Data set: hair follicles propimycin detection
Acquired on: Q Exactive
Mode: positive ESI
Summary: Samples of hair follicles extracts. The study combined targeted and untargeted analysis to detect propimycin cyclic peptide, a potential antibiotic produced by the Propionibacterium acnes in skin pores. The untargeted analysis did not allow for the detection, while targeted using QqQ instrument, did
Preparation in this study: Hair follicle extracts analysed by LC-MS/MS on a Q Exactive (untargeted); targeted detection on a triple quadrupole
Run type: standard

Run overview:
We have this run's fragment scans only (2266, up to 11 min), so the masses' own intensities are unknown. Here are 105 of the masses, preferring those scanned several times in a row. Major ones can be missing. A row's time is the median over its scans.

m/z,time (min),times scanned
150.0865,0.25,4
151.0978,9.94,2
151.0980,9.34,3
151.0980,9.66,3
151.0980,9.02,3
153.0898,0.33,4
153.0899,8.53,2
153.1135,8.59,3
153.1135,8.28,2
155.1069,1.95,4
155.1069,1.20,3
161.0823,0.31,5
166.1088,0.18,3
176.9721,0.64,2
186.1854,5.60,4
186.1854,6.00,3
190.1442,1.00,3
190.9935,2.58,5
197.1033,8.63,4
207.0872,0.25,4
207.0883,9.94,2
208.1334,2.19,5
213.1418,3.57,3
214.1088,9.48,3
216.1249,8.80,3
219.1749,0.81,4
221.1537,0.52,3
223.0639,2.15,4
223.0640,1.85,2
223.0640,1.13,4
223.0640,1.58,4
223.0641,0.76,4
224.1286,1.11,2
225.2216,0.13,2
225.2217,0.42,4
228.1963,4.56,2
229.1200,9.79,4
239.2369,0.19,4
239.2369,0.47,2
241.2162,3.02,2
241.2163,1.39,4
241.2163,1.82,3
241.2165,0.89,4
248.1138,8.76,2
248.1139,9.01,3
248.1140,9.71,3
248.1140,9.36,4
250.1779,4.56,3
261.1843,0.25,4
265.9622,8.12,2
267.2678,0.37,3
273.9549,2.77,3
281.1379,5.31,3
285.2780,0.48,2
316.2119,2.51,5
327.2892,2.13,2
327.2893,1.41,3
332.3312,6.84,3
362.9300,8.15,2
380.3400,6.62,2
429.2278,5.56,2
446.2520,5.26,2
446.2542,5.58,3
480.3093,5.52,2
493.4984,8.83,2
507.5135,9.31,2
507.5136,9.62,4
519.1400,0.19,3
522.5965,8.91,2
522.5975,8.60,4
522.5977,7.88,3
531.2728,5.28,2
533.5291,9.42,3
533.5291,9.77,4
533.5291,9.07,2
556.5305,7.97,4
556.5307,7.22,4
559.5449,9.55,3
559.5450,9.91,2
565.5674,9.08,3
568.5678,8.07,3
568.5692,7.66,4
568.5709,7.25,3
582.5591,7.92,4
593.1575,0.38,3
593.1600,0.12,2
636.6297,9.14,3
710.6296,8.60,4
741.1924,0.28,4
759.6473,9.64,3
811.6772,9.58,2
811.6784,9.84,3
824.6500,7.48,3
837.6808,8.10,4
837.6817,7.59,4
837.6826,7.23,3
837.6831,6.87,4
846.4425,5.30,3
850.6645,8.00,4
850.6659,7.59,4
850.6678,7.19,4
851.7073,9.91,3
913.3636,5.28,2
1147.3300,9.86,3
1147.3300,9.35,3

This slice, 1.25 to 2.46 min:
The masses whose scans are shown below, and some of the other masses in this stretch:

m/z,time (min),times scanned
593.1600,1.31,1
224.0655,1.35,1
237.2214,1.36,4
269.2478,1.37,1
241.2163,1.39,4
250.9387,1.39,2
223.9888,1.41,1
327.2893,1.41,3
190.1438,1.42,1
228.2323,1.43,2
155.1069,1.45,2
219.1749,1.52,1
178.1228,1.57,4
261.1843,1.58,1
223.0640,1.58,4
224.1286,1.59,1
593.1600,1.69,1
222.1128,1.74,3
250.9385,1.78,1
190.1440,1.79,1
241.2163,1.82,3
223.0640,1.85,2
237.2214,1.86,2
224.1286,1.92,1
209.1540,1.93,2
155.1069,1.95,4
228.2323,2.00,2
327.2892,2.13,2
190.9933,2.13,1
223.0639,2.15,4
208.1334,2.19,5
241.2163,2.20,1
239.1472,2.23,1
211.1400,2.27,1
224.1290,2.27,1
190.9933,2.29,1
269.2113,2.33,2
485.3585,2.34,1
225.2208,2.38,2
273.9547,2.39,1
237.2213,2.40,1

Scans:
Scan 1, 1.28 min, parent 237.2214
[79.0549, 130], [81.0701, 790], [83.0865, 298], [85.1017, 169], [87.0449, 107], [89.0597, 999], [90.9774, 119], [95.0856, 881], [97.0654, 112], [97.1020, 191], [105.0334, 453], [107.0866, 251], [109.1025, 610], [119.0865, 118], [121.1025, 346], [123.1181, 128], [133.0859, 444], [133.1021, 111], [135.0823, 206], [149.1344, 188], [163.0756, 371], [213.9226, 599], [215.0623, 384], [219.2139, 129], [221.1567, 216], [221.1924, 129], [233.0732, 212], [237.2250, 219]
Composition C16H29O+; not identified further.

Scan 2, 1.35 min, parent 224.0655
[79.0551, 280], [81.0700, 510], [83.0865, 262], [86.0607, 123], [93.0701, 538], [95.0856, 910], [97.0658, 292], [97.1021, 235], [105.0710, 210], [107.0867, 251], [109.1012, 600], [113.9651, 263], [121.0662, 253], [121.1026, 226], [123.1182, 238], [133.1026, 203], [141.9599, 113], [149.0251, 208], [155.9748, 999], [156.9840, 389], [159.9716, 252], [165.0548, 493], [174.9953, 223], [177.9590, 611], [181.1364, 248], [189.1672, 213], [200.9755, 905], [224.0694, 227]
Fragments with one fitting formula: 86.0607 C4H8NO+. No confident formula. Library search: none.

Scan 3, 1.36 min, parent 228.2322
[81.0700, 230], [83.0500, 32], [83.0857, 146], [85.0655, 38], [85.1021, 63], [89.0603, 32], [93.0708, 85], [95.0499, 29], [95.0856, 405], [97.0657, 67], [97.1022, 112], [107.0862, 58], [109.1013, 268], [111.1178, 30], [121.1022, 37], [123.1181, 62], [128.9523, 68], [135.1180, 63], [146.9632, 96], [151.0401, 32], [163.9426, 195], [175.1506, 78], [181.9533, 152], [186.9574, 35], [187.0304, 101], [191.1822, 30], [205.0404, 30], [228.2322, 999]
Composition C14H30NO+; not identified further. (p = 1.00).
Peaks: 81.0700 C6H9+ | 83.0500 C5H7O+ | 83.0857 C6H11+ | 85.0655 C5H9O+ | 85.1021 C6H13+ | 93.0708 C7H9+ | 95.0856 C7H11+ | 97.0657 C6H9O+ | 97.1022 C7H13+ | 107.0862 C8H11+ | 109.1013 C8H13+ | 111.1178 C8H15+ | 121.1022 C9H13+ | 123.1181 C9H15+ | 228.2322 precursor

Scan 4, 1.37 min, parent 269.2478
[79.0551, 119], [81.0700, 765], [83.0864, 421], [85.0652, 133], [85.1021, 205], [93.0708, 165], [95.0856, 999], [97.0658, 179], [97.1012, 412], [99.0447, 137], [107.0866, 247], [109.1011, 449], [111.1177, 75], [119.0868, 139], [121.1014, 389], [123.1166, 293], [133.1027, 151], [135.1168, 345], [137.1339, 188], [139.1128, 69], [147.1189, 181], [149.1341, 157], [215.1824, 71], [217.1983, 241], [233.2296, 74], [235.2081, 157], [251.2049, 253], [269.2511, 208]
Composition C17H33O2+; not identified further. (p = 1.00).
Peaks: 79.0551 C6H7+ | 81.0700 C6H9+ | 83.0864 C6H11+ | 85.0652 C5H9O+ | 85.1021 C6H13+ | 93.0708 C7H9+ | 95.0856 C7H11+ | 97.0658 C6H9O+ | 97.1012 C7H13+ | 99.0447 C5H7O2+ | 107.0866 C8H11+ | 109.1011 C8H13+ | 111.1177 C8H15+ | 119.0868 C9H11+ | 121.1014 C9H13+ | 123.1166 C9H15+ | 135.1168 C10H15+ | 139.1128 C9H15O+

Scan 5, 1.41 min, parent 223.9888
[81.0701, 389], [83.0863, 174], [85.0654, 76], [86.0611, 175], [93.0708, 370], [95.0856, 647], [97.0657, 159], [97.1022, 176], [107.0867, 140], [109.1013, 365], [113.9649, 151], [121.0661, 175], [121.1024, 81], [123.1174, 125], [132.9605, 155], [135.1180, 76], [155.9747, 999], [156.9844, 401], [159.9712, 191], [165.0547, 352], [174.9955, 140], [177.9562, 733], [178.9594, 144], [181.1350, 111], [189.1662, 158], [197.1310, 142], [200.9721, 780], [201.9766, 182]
No confident formula. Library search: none.

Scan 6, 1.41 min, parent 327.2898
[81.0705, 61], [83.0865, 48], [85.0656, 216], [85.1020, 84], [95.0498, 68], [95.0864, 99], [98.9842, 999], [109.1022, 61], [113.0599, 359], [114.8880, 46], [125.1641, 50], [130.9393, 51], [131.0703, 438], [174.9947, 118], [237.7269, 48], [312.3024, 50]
Best ion formula, uncertain: C20H39O3+. This spectrum alone may not be enough to confirm it. Much of the strong signal is not assigned to this ion.

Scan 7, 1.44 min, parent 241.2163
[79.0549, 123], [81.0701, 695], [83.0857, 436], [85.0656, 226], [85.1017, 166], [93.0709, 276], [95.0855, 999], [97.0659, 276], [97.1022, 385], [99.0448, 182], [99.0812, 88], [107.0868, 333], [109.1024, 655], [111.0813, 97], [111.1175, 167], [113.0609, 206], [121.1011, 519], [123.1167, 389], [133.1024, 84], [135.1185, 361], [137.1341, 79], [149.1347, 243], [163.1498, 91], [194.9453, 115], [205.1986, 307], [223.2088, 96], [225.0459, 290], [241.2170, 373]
Likely formula C15H28O2 ([M+H]+, ion C15H29O2+). (p = 0.86).
Peaks: 79.0549 C6H7+ | 81.0701 C6H9+ | 83.0857 C6H11+ | 85.0656 C5H9O+ | 85.1017 C6H13+ | 93.0709 C7H9+ | 95.0855 C7H11+ | 97.0659 C6H9O+ | 97.1022 C7H13+ | 99.0448 C5H7O2+ | 99.0812 C6H11O+ | 107.0868 C8H11+ | 109.1024 C8H13+ | 111.0813 C7H11O+ | 111.1175 C8H15+ | 113.0609 C6H9O2+ | 121.1011 C9H13+ | 123.1167 C9H15+ | 241.2170 precursor

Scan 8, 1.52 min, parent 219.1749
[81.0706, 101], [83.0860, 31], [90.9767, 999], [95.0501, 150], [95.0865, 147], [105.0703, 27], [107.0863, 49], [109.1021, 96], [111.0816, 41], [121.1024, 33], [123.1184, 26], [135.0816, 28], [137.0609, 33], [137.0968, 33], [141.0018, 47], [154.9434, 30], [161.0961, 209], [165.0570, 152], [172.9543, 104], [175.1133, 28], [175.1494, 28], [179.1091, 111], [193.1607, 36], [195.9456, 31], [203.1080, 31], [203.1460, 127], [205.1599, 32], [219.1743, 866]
Best ion formula, uncertain: C15H23O+. This scan alone may not settle the call. Much of the strong signal is not assigned to this ion.

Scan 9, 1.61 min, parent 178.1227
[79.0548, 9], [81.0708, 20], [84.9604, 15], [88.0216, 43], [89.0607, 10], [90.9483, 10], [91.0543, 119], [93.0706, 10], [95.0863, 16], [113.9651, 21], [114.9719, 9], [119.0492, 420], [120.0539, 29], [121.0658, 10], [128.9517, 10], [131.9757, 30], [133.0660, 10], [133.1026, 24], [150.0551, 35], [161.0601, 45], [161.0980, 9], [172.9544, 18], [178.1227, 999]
Composition C11H16NO+; not identified further. (p = 1.00).
Peaks: 81.0708 C6H9+ (C5H7NO lost) | 91.0543 C7H7+ (C4H9NO lost) | 119.0492 C8H7O+ (C3H9N lost) | 133.1026 C10H13+ (CH3NO lost) | 178.1227 precursor

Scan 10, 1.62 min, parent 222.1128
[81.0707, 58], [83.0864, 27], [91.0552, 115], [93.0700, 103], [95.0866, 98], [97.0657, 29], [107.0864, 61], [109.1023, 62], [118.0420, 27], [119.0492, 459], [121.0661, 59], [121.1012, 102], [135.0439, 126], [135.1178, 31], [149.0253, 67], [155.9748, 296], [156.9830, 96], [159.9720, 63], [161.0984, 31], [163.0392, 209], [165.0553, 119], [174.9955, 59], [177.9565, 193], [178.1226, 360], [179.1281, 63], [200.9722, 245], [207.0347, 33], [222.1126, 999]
Composition C12H16NO3+; not identified further. (p = 0.96).
Peaks: 81.0707 C6H9+ | 83.0864 C6H11+ | 91.0552 C7H7+ | 93.0700 C7H9+ | 95.0866 C7H11+ | 97.0657 C6H9O+ | 107.0864 C8H11+ | 109.1023 C8H13+ | 119.0492 C8H7O+ | 121.0661 C8H9O+ | 121.1012 C9H13+ | 135.0439 C8H7O2+ (C4H9NO lost) | 135.1178 C10H15+ (C2HNO3 lost) | 163.0392 C9H7O3+ (C3H9N lost) | 165.0553 C9H9O3+ (C3H7N lost) | 178.1226 C11H16NO+ (CO2 lost) | 222.1126 precursor

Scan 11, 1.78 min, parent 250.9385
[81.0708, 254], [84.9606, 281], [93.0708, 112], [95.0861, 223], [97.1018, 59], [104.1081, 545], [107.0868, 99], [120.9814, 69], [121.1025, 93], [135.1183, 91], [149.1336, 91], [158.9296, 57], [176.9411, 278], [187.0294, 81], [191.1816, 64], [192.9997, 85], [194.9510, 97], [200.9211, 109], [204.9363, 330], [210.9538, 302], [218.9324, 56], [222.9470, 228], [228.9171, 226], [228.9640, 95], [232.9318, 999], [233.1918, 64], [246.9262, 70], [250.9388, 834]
Reads as inorganic or metal-containing ion. (p = 0.80)

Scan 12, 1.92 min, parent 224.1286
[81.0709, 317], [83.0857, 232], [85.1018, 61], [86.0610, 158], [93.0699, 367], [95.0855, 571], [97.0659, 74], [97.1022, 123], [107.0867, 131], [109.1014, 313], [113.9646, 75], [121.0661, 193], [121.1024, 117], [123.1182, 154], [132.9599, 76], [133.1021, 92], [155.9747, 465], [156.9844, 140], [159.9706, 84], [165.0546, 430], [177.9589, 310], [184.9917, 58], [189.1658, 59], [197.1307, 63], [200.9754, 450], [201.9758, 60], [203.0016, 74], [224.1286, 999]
Best ion formula, uncertain: C12H18NO3+. This spectrum alone may not be enough to confirm it. (p = 0.66).
Peaks: 81.0709 C6H9+ | 83.0857 C6H11+ | 85.1018 C6H13+ | 86.0610 C4H8NO+ | 93.0699 C7H9+ | 95.0855 C7H11+ | 97.0659 C6H9O+ | 97.1022 C7H13+ | 107.0867 C8H11+ | 109.1014 C8H13+ | 121.0661 C8H9O+ | 121.1024 C9H13+ | 123.1182 C9H15+ | 133.1021 C10H13+ (C2H5NO3 lost) | 165.0546 C9H9O3+ (C3H9N lost) | 224.1286 precursor

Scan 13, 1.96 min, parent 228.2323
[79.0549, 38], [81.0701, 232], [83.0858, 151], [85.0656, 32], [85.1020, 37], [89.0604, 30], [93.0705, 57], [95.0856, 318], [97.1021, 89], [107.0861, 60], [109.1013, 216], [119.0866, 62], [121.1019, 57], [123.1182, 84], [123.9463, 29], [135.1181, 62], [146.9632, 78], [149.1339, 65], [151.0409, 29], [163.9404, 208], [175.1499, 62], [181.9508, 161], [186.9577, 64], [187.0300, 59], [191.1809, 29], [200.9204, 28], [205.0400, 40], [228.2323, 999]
Composition C14H30NO+; not identified further. (p = 1.00).
Peaks: 79.0549 C6H7+ | 81.0701 C6H9+ | 83.0858 C6H11+ | 85.0656 C5H9O+ | 85.1020 C6H13+ | 93.0705 C7H9+ | 95.0856 C7H11+ | 97.1021 C7H13+ | 107.0861 C8H11+ | 109.1013 C8H13+ | 121.1019 C9H13+ | 123.1182 C9H15+ | 228.2323 precursor

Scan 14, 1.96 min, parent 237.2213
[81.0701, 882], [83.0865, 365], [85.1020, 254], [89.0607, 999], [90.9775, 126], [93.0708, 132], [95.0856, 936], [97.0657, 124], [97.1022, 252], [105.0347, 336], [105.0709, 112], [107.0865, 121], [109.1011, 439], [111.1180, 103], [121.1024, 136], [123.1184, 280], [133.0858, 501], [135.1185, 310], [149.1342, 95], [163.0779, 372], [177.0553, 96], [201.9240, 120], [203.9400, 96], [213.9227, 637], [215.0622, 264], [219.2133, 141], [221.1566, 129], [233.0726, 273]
Composition C16H29O+; not identified further.

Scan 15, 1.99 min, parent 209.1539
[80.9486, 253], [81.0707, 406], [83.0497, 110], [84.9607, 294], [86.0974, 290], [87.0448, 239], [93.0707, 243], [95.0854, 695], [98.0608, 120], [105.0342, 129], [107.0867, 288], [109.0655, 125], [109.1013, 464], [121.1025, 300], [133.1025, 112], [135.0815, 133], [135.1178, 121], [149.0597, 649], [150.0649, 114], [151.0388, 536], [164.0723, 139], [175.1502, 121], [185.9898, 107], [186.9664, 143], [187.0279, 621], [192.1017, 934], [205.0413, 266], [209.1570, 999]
Fragments with one fitting formula: 135.1178 C10H15+, 135.0815 C9H11O+, 133.1025 C10H13+, 121.1025 C9H13+, 109.1013 C8H13+, 109.0655 C7H9O+, 107.0867 C8H11+, 95.0854 C7H11+, 93.0707 C7H9+, 87.0448 C4H7O2+, 86.0974 C5H12N+, 81.0707 C6H9+. Often a marker: 86.0974 (leucine or isoleucine immonium); isomers are possible. No confident formula. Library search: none.

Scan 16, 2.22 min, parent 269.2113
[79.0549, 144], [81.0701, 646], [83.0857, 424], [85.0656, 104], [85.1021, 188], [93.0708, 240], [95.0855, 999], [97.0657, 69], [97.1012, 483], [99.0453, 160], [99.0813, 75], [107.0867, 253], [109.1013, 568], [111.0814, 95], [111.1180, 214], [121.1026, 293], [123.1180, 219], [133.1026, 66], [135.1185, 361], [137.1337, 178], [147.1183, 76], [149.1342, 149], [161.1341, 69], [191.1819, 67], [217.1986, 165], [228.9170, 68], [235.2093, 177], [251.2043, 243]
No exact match. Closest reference: FA 16:1 ([M+H-H2O]+ 237.2213), shifted by +31.9898 (+O2). 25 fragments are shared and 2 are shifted. Ion formula C16H29O3+. The link is tentative.
Peaks: 79.0549 C6H7+ | 81.0701 C6H9+ | 83.0857 C6H11+ | 85.0656 C5H9O+ | 85.1021 C6H13+ | 93.0708 C7H9+ | 95.0855 C7H11+ | 97.0657 C6H9O+ | 97.1012 C7H13+ | 99.0453 C5H7O2+ | 99.0813 C6H11O+ | 107.0867 C8H11+ | 109.1013 C8H13+ | 111.0814 C7H11O+ | 111.1180 C8H15+ | 123.1180 C9H15+ | 137.1337 C10H17+

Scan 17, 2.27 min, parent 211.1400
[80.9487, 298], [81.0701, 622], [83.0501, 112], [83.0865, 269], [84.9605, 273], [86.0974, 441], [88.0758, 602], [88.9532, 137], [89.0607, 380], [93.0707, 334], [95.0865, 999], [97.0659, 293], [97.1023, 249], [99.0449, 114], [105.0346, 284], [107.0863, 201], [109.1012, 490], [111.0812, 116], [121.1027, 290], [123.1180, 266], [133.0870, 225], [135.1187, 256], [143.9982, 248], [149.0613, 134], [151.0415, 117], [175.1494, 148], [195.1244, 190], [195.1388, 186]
Fragments with one fitting formula: 88.0758 C4H10NO+. No confident formula. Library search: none.

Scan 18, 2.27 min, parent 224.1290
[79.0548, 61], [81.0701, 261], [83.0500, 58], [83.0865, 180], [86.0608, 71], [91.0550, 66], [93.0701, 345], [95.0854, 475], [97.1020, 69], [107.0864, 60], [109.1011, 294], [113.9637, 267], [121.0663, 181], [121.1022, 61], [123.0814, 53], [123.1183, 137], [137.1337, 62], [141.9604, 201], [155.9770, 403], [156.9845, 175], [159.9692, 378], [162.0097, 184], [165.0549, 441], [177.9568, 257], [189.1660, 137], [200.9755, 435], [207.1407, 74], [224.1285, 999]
Neutral losses: C3H9N to 165.0549, C5H7NO3 to 95.0854. Fragments with one fitting formula: 137.1337 C10H17+, 123.0814 C8H11O+, 121.1022 C9H13+, 109.1011 C8H13+, 107.0864 C8H11+, 97.1020 C7H13+, 95.0854 C7H11+, 93.0701 C7H9+, 91.0550 C7H7+, 86.0608 C4H8NO+, 83.0865 C6H11+, 83.0500 C5H7O+, 81.0701 C6H9+, 79.0548 C6H7+. No confident formula. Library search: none.

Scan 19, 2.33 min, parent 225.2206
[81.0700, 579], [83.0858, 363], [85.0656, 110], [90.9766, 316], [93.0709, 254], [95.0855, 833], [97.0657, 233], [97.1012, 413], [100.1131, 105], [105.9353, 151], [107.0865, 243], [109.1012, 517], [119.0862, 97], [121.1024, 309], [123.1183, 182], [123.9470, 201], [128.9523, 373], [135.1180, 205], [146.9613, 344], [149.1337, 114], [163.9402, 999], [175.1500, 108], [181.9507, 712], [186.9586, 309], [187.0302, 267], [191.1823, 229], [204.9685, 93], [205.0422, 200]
Best ion formula, uncertain: C15H29O+. Much of the strong signal is not assigned to this ion.

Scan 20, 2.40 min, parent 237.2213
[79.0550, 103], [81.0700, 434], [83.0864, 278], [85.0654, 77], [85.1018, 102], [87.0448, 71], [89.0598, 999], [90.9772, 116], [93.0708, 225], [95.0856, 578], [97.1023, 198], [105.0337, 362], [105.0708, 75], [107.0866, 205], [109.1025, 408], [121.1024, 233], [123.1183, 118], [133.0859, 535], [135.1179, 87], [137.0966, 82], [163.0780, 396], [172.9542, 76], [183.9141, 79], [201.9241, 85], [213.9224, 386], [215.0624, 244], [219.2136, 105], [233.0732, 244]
Composition C16H29O+; not identified further.

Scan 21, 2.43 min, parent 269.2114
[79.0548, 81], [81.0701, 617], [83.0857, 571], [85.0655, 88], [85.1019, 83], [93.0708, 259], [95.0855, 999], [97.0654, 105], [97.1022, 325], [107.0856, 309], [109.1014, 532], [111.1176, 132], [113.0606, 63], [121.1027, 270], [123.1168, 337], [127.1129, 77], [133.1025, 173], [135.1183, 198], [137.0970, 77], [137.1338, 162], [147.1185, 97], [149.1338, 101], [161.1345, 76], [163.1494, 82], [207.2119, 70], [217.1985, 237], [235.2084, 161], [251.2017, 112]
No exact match. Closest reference: Brassylic acid, O=C(O)CCCCCCCCCCCC(=O)O ([M+H-H2O]+ 227.1642), shifted by +42.0470 (+C3H6). (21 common, 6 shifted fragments) That gives C16H29O3+. The scaffold is a hypothesis.
Peaks: 79.0548 C6H7+ | 81.0701 C6H9+ | 83.0857 C6H11+ | 85.0655 C5H9O+ | 85.1019 C6H13+ | 93.0708 C7H9+ | 95.0855 C7H11+ | 97.0654 C6H9O+ | 97.1022 C7H13+ | 107.0856 C8H11+ | 109.1014 C8H13+ | 111.1176 C8H15+ | 123.1168 C9H15+ | 127.1129 C8H15O+ | 133.1025 C10H13+ | 137.1338 C10H17+ | 149.1338 C11H17+ | 163.1494 C12H19+ | 251.2017 C16H27O2+ (H2O lost)

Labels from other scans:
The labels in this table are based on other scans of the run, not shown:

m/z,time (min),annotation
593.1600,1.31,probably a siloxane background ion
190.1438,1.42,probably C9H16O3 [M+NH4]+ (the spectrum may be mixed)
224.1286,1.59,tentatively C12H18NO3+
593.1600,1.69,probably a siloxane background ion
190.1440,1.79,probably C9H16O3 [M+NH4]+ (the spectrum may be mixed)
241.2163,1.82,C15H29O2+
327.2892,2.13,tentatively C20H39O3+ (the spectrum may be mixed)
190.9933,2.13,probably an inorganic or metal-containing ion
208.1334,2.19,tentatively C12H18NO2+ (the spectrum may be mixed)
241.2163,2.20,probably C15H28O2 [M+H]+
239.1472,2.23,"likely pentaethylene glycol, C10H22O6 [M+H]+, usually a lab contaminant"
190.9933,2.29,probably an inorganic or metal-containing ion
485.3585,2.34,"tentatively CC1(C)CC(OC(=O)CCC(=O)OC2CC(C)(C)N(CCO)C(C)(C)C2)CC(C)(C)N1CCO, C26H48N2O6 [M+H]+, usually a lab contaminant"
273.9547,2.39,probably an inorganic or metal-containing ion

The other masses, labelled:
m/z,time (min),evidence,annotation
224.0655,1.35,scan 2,no label
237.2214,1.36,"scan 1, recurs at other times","probably C16H29O+ (perhaps background, or a peak's tail)"
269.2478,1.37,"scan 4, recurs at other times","C17H33O2+ (perhaps background, or a peak's tail)"
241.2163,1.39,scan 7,probably C15H28O2 [M+H]+
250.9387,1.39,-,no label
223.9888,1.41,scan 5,no label
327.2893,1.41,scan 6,tentatively C20H39O3+ (the spectrum may be mixed)
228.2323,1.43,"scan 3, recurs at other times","C14H30NO+ (perhaps background, or a peak's tail)"
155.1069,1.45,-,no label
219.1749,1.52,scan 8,tentatively C15H23O+ (the spectrum may be mixed)
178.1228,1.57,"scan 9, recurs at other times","C11H16NO+ (perhaps background, or a peak's tail)"
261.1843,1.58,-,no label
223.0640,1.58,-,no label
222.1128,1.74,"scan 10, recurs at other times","C12H16NO3+ (perhaps background, or a peak's tail)"
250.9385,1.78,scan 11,probably an inorganic or metal-containing ion
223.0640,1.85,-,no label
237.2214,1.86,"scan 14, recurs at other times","probably C16H29O+ (perhaps background, or a peak's tail)"
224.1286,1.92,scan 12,tentatively C12H18NO3+
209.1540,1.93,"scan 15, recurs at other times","no label (perhaps background, or a peak's tail)"
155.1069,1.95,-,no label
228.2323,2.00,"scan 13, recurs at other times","C14H30NO+ (perhaps background, or a peak's tail)"
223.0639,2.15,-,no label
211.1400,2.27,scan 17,no label
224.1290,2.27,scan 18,no label
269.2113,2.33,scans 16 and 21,C16H29O3+
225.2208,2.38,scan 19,tentatively C15H29O+ (the spectrum may be mixed)
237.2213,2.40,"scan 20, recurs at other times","probably C16H29O+ (perhaps background, or a peak's tail)"